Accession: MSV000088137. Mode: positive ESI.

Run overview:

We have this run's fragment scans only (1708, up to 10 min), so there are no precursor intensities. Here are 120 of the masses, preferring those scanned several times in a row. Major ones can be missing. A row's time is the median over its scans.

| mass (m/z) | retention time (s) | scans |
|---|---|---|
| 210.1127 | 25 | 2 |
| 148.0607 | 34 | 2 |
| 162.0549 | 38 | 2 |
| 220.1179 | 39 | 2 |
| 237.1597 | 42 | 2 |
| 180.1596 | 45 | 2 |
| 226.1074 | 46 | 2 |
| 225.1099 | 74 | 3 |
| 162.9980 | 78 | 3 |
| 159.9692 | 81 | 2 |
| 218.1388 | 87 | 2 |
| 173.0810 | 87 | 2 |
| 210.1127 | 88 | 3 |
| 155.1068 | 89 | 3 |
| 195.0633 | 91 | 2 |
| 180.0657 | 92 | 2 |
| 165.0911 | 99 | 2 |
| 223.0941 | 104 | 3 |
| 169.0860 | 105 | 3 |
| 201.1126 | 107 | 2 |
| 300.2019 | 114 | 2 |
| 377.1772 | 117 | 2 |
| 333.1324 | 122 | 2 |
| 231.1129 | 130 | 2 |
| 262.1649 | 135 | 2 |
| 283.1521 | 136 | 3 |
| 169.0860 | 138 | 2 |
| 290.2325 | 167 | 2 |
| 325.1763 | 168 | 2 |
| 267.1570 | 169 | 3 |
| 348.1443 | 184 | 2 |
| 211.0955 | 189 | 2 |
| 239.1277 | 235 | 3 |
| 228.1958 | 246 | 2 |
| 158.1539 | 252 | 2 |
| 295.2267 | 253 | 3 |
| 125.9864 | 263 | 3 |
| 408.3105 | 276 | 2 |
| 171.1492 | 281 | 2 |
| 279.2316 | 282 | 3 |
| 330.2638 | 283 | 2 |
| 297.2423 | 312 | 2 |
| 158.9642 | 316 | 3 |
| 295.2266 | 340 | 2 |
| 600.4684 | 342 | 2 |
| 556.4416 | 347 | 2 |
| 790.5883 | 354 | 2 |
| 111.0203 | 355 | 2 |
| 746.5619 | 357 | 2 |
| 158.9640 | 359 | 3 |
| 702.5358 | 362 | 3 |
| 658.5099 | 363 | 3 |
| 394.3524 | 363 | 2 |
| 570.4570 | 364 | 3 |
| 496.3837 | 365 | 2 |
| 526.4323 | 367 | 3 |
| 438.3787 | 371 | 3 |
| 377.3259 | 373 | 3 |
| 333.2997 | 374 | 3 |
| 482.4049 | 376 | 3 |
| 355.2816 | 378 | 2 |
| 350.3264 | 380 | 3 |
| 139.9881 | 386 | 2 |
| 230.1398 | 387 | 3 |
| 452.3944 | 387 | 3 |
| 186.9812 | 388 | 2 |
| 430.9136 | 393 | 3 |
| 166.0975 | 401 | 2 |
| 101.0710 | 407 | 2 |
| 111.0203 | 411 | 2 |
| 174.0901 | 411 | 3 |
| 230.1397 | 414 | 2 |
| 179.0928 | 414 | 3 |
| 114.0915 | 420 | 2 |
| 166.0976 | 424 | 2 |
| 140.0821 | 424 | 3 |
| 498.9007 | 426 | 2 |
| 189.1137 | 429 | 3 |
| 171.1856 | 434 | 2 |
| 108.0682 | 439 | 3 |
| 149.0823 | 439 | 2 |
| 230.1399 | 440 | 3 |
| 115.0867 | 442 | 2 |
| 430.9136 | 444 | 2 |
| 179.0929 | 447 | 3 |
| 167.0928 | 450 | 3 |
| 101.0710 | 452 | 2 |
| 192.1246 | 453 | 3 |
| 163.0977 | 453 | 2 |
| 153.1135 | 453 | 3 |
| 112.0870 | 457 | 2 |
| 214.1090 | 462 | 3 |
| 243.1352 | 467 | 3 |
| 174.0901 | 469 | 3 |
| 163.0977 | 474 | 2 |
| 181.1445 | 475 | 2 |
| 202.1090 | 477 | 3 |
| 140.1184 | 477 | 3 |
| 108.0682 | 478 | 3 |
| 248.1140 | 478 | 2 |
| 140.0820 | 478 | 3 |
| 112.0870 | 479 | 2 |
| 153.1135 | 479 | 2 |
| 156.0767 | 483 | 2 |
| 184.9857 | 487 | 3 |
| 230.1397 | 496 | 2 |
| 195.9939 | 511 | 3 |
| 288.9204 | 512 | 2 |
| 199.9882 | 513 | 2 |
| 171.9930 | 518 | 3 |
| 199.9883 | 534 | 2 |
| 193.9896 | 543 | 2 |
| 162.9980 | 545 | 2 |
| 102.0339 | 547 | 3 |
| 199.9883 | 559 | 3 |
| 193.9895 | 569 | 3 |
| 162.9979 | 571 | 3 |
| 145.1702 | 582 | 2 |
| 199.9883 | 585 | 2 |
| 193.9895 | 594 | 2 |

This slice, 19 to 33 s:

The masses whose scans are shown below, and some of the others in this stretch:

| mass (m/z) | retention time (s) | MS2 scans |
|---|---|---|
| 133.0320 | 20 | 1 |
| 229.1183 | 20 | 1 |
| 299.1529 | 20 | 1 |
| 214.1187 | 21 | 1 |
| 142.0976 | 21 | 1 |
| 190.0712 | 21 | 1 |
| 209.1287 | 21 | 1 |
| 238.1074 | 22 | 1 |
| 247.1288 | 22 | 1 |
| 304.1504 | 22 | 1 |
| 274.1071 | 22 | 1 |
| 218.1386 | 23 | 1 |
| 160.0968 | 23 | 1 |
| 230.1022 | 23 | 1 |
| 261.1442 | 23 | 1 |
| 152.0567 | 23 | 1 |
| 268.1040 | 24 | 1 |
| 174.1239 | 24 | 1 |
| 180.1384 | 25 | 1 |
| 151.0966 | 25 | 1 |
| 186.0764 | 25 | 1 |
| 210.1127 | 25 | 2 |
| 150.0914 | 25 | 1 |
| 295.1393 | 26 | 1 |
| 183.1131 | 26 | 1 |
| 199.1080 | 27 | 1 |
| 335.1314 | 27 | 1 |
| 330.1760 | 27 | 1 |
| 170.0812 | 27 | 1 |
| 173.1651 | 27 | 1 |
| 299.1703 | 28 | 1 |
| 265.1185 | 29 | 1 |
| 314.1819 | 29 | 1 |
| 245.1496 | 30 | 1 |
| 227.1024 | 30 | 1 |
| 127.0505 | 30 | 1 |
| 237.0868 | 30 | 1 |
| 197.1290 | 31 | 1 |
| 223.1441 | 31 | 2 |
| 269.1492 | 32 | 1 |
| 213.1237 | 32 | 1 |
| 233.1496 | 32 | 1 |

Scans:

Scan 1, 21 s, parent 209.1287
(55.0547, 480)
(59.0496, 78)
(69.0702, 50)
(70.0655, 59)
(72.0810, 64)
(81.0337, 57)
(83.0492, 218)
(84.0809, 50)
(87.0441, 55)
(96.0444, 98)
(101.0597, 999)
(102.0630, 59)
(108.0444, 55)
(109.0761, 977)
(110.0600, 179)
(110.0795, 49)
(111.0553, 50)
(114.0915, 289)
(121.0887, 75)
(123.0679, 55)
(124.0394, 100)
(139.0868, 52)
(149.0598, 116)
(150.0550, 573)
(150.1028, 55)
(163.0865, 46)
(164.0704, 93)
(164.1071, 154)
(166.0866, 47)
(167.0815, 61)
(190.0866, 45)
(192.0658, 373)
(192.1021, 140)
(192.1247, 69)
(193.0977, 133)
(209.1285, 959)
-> Tentative composition C11H17N2O2+.

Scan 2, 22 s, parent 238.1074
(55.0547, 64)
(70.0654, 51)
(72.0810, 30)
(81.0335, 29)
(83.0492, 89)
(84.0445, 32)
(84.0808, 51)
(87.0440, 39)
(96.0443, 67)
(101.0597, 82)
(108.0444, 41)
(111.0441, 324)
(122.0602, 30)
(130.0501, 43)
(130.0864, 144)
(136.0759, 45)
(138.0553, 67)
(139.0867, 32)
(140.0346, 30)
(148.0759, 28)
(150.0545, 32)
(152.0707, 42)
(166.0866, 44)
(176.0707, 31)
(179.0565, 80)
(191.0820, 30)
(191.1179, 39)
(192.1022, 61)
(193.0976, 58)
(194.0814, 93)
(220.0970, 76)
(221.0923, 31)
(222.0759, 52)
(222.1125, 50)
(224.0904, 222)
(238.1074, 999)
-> Assigned product ions: 194.0814 C10H12NO3+, 130.0864 C6H12NO2+, 111.0441 C6H7O2+. The ion is C12H16NO4+.

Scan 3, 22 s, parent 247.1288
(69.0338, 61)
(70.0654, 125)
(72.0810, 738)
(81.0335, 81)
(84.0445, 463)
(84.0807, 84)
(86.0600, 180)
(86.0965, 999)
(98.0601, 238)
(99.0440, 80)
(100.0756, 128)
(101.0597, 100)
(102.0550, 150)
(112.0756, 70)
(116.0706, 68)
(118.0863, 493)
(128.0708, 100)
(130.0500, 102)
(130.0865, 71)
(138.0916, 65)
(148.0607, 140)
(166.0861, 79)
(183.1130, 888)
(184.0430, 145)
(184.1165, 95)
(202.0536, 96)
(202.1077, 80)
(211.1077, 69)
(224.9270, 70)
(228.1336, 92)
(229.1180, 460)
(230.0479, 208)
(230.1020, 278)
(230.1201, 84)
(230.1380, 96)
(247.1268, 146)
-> C10H19N2O5+; most likely C10H18N2O5 as [M+H]+. No structure assigned. Likely class: Carboxylic acids and derivatives.
Candidates for C10H18N2O5 [M+H]+, with the chance of each:
- 49% H-glu-val-oh, CC(C)C(NC(=O)C(N)CCC(=O)O)C(=O)O
- 9% gamma-glutamylvaline, CC(C)C(NC(=O)CCC(N)C(=O)O)C(=O)O
- 42% other

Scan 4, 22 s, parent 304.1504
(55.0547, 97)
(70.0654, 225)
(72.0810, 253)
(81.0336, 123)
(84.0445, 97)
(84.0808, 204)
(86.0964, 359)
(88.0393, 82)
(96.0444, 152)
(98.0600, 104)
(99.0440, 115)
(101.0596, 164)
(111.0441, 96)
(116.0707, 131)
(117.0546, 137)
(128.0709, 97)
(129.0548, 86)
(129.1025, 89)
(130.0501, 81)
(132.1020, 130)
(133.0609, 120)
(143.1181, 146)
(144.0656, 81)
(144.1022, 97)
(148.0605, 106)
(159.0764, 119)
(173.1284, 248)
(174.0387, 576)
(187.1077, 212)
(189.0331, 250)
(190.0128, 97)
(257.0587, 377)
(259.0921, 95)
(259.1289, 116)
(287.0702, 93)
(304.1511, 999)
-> Losses from the precursor: CH3NO to 259.1289, C2H7N to 259.0921. C12H22N3O6+; most likely C12H21N3O6 as [M+H]+. No structure assigned. A better scan would help confirm this.

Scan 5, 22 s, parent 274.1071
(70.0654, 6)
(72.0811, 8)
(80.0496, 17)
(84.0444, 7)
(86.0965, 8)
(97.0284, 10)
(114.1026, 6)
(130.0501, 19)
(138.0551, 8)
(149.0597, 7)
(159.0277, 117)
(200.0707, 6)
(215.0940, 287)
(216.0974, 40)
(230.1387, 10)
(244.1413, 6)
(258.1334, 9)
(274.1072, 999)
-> Fragments with one fitting formula: 130.0501 C5H8NO3+, 80.0496 C5H6N+. Formula: undetermined. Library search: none.

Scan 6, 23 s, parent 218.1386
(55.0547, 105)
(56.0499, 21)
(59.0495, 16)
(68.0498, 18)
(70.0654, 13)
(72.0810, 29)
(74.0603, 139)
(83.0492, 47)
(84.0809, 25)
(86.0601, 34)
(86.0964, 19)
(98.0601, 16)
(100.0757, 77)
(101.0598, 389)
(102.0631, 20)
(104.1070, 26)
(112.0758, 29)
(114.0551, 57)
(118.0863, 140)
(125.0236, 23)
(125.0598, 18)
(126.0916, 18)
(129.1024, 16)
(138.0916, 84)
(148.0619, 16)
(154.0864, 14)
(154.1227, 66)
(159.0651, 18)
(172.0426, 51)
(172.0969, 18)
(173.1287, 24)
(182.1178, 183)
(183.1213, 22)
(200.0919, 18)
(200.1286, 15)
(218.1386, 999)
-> Assigned product ions: 182.1178 C10H16NO2+, 101.0598 C5H9O2+. The ion is C10H20NO4+.

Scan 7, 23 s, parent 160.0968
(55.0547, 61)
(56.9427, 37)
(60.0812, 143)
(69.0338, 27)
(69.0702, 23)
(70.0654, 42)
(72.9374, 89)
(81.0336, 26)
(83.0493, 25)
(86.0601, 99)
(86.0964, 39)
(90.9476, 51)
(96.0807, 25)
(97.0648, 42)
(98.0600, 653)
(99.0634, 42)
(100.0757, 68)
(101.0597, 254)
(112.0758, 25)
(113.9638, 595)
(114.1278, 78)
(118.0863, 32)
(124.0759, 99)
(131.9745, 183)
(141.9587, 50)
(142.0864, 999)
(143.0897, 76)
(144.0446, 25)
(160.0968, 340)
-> C7H14NO3+; most likely C7H13NO3 as [M+H]+. No structure assigned.
Candidates for C7H13NO3 [M+H]+, with the chance of each:
- 12% 1-(2,3-dihydroxypropyl)pyrrolidin-2-one, O=C1CCCN1CC(O)CO (in silico)
- 88% other

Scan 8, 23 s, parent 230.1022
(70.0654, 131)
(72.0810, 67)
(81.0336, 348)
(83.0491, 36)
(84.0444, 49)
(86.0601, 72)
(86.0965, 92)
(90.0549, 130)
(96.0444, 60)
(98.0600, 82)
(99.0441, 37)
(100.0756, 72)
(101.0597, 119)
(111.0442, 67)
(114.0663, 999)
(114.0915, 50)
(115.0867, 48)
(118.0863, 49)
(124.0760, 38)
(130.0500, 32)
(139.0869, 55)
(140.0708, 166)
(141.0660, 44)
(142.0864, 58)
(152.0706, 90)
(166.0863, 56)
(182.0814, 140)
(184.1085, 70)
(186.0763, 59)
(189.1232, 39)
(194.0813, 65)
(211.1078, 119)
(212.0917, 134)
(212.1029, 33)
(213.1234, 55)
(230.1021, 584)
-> Elutes with scan 3, and the two masses fit one molecule, C10H18N2O5, as [M+H]+ there and [M+H-NH3]+ here. The ion is then C10H16NO5+.

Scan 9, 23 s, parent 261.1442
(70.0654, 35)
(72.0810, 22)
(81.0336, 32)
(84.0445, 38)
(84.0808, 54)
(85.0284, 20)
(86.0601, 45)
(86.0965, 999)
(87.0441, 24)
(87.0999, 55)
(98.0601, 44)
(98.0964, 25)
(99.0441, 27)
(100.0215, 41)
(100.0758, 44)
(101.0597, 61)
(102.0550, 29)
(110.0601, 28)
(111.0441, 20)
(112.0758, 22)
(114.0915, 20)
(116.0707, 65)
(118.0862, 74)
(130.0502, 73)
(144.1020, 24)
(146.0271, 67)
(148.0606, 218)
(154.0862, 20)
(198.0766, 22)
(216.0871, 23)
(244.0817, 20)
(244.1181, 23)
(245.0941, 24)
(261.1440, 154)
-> Assigned product ions: 148.0606 C5H10NO4+, 118.0862 C5H12NO2+, 86.0965 C5H12N+. Level 3: C11H20N2O5 | [M+H]+ | Leu-Glu or isomer | CC(C)CC(N)C(=O)NC(CCC(=O)O)C(=O)O. Class: Organic acids and derivatives / Carboxylic acids and derivatives.

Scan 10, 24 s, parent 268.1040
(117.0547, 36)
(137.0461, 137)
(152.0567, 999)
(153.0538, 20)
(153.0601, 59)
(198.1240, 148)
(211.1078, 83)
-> Fragments: 152.0567 C5H6N5O+, 137.0461 C5H5N4O+. C10H14N5O4+; most likely C10H13N5O4 as [M+H]+. No structure assigned. Likely class: Purine nucleosides.
Candidates for C10H13N5O4 [M+H]+, with the chance of each:
- 22% 2'-Deoxyguanosine, N=c1nc(O)c2ncn(C3CC(O)C(CO)O3)c2[nH]1
- 6% O=c1[nH]c(NC2CC(O)C(CO)O2)nc2nc[nH]c12
- 72% other

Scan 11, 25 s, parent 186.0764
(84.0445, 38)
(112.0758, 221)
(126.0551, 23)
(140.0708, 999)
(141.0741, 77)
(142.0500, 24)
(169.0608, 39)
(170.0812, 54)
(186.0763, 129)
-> The ion is C8H12NO4+.
Candidates for C8H11NO4 [M+H]+, with the chance of each:
- 23% 1-(2-oxopropanoyl)pyrrolidine-2-carboxylic acid, CC(=O)C(=O)N1CCCC1C(=O)O
- 77% other

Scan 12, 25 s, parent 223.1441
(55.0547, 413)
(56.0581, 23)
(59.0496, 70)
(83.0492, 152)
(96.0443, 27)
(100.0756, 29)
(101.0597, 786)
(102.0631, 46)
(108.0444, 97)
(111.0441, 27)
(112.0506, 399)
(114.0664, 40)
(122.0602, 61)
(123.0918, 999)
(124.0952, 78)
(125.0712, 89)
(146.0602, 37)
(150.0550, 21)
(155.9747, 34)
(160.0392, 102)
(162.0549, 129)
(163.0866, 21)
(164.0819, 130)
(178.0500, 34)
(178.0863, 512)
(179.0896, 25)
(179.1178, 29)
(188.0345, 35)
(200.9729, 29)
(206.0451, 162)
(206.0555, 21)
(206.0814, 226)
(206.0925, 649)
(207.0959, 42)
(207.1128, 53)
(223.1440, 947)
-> The ion is C12H19N2O2+.

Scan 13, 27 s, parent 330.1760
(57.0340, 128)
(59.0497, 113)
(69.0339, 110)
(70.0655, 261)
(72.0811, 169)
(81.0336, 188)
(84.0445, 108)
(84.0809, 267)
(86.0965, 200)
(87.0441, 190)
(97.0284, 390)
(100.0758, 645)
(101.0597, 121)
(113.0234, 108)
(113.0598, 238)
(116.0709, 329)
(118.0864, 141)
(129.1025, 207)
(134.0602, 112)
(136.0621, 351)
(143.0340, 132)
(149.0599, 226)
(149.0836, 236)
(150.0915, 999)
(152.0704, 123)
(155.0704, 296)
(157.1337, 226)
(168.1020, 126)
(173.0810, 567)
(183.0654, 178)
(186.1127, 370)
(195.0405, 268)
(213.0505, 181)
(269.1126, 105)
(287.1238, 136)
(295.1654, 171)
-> Tentative composition C12H28NO9+. A better scan would help confirm this.

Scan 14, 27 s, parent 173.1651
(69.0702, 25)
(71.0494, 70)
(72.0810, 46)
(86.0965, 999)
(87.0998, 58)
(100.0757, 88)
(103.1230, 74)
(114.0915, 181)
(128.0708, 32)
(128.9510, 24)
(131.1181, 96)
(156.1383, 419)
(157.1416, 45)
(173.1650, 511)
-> C9H21N2O+; most likely C9H20N2O as [M+H]+. No structure assigned. Likely class: Carboximidic acids and derivatives.

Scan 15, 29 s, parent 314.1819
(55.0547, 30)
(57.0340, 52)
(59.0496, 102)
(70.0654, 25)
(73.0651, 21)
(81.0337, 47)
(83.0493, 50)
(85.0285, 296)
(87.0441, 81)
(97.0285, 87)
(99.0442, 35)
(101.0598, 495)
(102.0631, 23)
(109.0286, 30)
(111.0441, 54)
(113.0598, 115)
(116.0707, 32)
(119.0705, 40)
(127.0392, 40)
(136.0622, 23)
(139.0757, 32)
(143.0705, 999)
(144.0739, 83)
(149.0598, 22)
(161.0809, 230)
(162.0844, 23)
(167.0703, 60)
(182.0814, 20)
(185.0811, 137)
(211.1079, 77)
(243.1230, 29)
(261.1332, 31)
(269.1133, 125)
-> C12H28NO8+; most likely C12H24O8 as [M+NH4]+. No structure assigned.

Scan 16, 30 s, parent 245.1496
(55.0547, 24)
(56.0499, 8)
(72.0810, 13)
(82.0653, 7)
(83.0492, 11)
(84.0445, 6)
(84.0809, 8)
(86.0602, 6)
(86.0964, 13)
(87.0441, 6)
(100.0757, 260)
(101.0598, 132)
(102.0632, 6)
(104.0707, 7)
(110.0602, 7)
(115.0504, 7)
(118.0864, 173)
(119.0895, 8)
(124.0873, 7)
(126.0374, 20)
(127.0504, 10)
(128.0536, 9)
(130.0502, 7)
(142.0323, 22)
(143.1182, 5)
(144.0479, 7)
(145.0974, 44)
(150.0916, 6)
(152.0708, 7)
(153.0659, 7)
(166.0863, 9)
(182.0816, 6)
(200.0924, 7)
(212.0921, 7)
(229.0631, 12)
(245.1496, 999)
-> The ion is C11H21N2O4+.

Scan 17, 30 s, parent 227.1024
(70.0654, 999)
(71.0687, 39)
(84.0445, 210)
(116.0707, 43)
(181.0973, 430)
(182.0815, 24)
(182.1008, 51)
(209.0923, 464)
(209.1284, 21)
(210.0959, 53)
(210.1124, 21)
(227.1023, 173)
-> The ion is C10H15N2O4+. Likely class: Carboxylic acids and derivatives.

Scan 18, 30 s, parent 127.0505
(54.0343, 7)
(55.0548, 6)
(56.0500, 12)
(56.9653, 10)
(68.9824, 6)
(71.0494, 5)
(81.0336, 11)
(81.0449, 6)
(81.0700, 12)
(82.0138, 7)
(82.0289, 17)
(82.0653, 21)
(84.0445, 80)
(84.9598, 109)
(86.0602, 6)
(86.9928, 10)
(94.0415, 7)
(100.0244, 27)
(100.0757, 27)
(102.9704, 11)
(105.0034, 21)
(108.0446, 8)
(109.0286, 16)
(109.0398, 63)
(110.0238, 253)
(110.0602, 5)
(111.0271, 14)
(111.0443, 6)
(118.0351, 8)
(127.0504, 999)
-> Losses from the precursor: NH3 to 110.0238, H2O to 109.0398, HNCO to 84.0445. Fragment formulas: 110.0238 C5H4NO2+, 109.0398 C5H5N2O+, 84.0445 C4H6NO+, 82.0289 C4H4NO+. [M+H]+ of C5H6N2O2, probably Thymine, Cc1cnc(O)nc1O. Likely class: Diazines.
Candidates for C5H6N2O2 [M+H]+, with the chance of each:
- 87% Thymine, Cc1cnc(O)nc1O
- 13% other

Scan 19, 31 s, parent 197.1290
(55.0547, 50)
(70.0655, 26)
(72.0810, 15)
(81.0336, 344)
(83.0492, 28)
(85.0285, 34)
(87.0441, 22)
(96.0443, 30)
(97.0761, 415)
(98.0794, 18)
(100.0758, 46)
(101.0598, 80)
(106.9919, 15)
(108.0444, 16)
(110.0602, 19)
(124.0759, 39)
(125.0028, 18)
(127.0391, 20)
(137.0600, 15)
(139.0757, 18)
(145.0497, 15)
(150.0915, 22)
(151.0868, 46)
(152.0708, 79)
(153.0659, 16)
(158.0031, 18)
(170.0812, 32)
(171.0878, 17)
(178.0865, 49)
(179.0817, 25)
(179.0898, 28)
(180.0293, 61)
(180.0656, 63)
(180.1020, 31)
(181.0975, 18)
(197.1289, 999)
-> Losses from the precursor: C2H7N to 152.0708, C2H6O to 151.0868. Fragments: 97.0761 C5H9N2+, 81.0336 C5H5O+. Tentative composition C10H17N2O2+.

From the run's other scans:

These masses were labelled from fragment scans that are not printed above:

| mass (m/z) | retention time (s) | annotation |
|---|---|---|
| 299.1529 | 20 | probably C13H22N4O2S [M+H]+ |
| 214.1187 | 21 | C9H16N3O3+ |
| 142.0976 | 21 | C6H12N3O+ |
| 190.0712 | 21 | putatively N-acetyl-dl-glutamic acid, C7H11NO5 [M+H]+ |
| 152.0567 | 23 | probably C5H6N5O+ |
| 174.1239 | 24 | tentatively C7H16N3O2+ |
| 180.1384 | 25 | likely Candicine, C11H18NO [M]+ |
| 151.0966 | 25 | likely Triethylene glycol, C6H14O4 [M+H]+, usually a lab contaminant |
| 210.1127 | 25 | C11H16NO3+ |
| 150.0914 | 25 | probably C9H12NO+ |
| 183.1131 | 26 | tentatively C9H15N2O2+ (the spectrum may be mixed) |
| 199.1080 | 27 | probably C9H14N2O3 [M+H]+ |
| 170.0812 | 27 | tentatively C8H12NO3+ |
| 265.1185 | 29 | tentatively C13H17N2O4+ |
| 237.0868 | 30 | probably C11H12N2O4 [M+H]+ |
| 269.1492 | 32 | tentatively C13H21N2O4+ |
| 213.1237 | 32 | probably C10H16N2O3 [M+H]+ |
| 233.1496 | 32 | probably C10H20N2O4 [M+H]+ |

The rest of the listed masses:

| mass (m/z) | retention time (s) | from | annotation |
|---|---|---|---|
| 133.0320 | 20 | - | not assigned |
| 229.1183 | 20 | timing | probably [M+H-H2O]+ of the molecule that gives 247.1288 (C10H18N2O5) |
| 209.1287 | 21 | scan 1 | tentatively C11H17N2O2+ |
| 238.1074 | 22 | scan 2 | C12H16NO4+ |
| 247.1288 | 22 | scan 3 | probably C10H18N2O5 [M+H]+ |
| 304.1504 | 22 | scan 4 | probably C12H21N3O6 [M+H]+ |
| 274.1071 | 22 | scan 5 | not assigned |
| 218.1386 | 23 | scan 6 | C10H20NO4+ |
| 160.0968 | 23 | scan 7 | probably C7H13NO3 [M+H]+ |
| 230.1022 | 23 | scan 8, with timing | probably [M+H-NH3]+ of the molecule that gives 247.1288 (C10H18N2O5) |
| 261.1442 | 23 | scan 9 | tentatively Leu-Glu or an isomer, C11H20N2O5 [M+H]+ |
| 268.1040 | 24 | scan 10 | probably C10H13N5O4 [M+H]+ |
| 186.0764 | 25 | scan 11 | C8H12NO4+ |
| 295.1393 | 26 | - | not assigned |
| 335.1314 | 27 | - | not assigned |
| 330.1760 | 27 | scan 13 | tentatively C12H28NO9+ |
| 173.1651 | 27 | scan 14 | probably C9H20N2O [M+H]+ |
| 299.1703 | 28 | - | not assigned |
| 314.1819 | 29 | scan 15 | probably C12H24O8 [M+NH4]+ |
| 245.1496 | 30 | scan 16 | C11H21N2O4+ |
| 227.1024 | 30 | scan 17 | C10H15N2O4+ |
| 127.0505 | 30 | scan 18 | likely Thymine, C5H6N2O2 [M+H]+ |
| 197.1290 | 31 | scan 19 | tentatively C10H17N2O2+ |
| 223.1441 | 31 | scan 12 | C12H19N2O2+ |

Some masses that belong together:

- At 22 s, 3 masses probably come from one molecule, C10H18N2O5: 247.1288 [M+H]+, 229.1183 [M+H-H2O]+ and 230.1022 [M+H-NH3]+.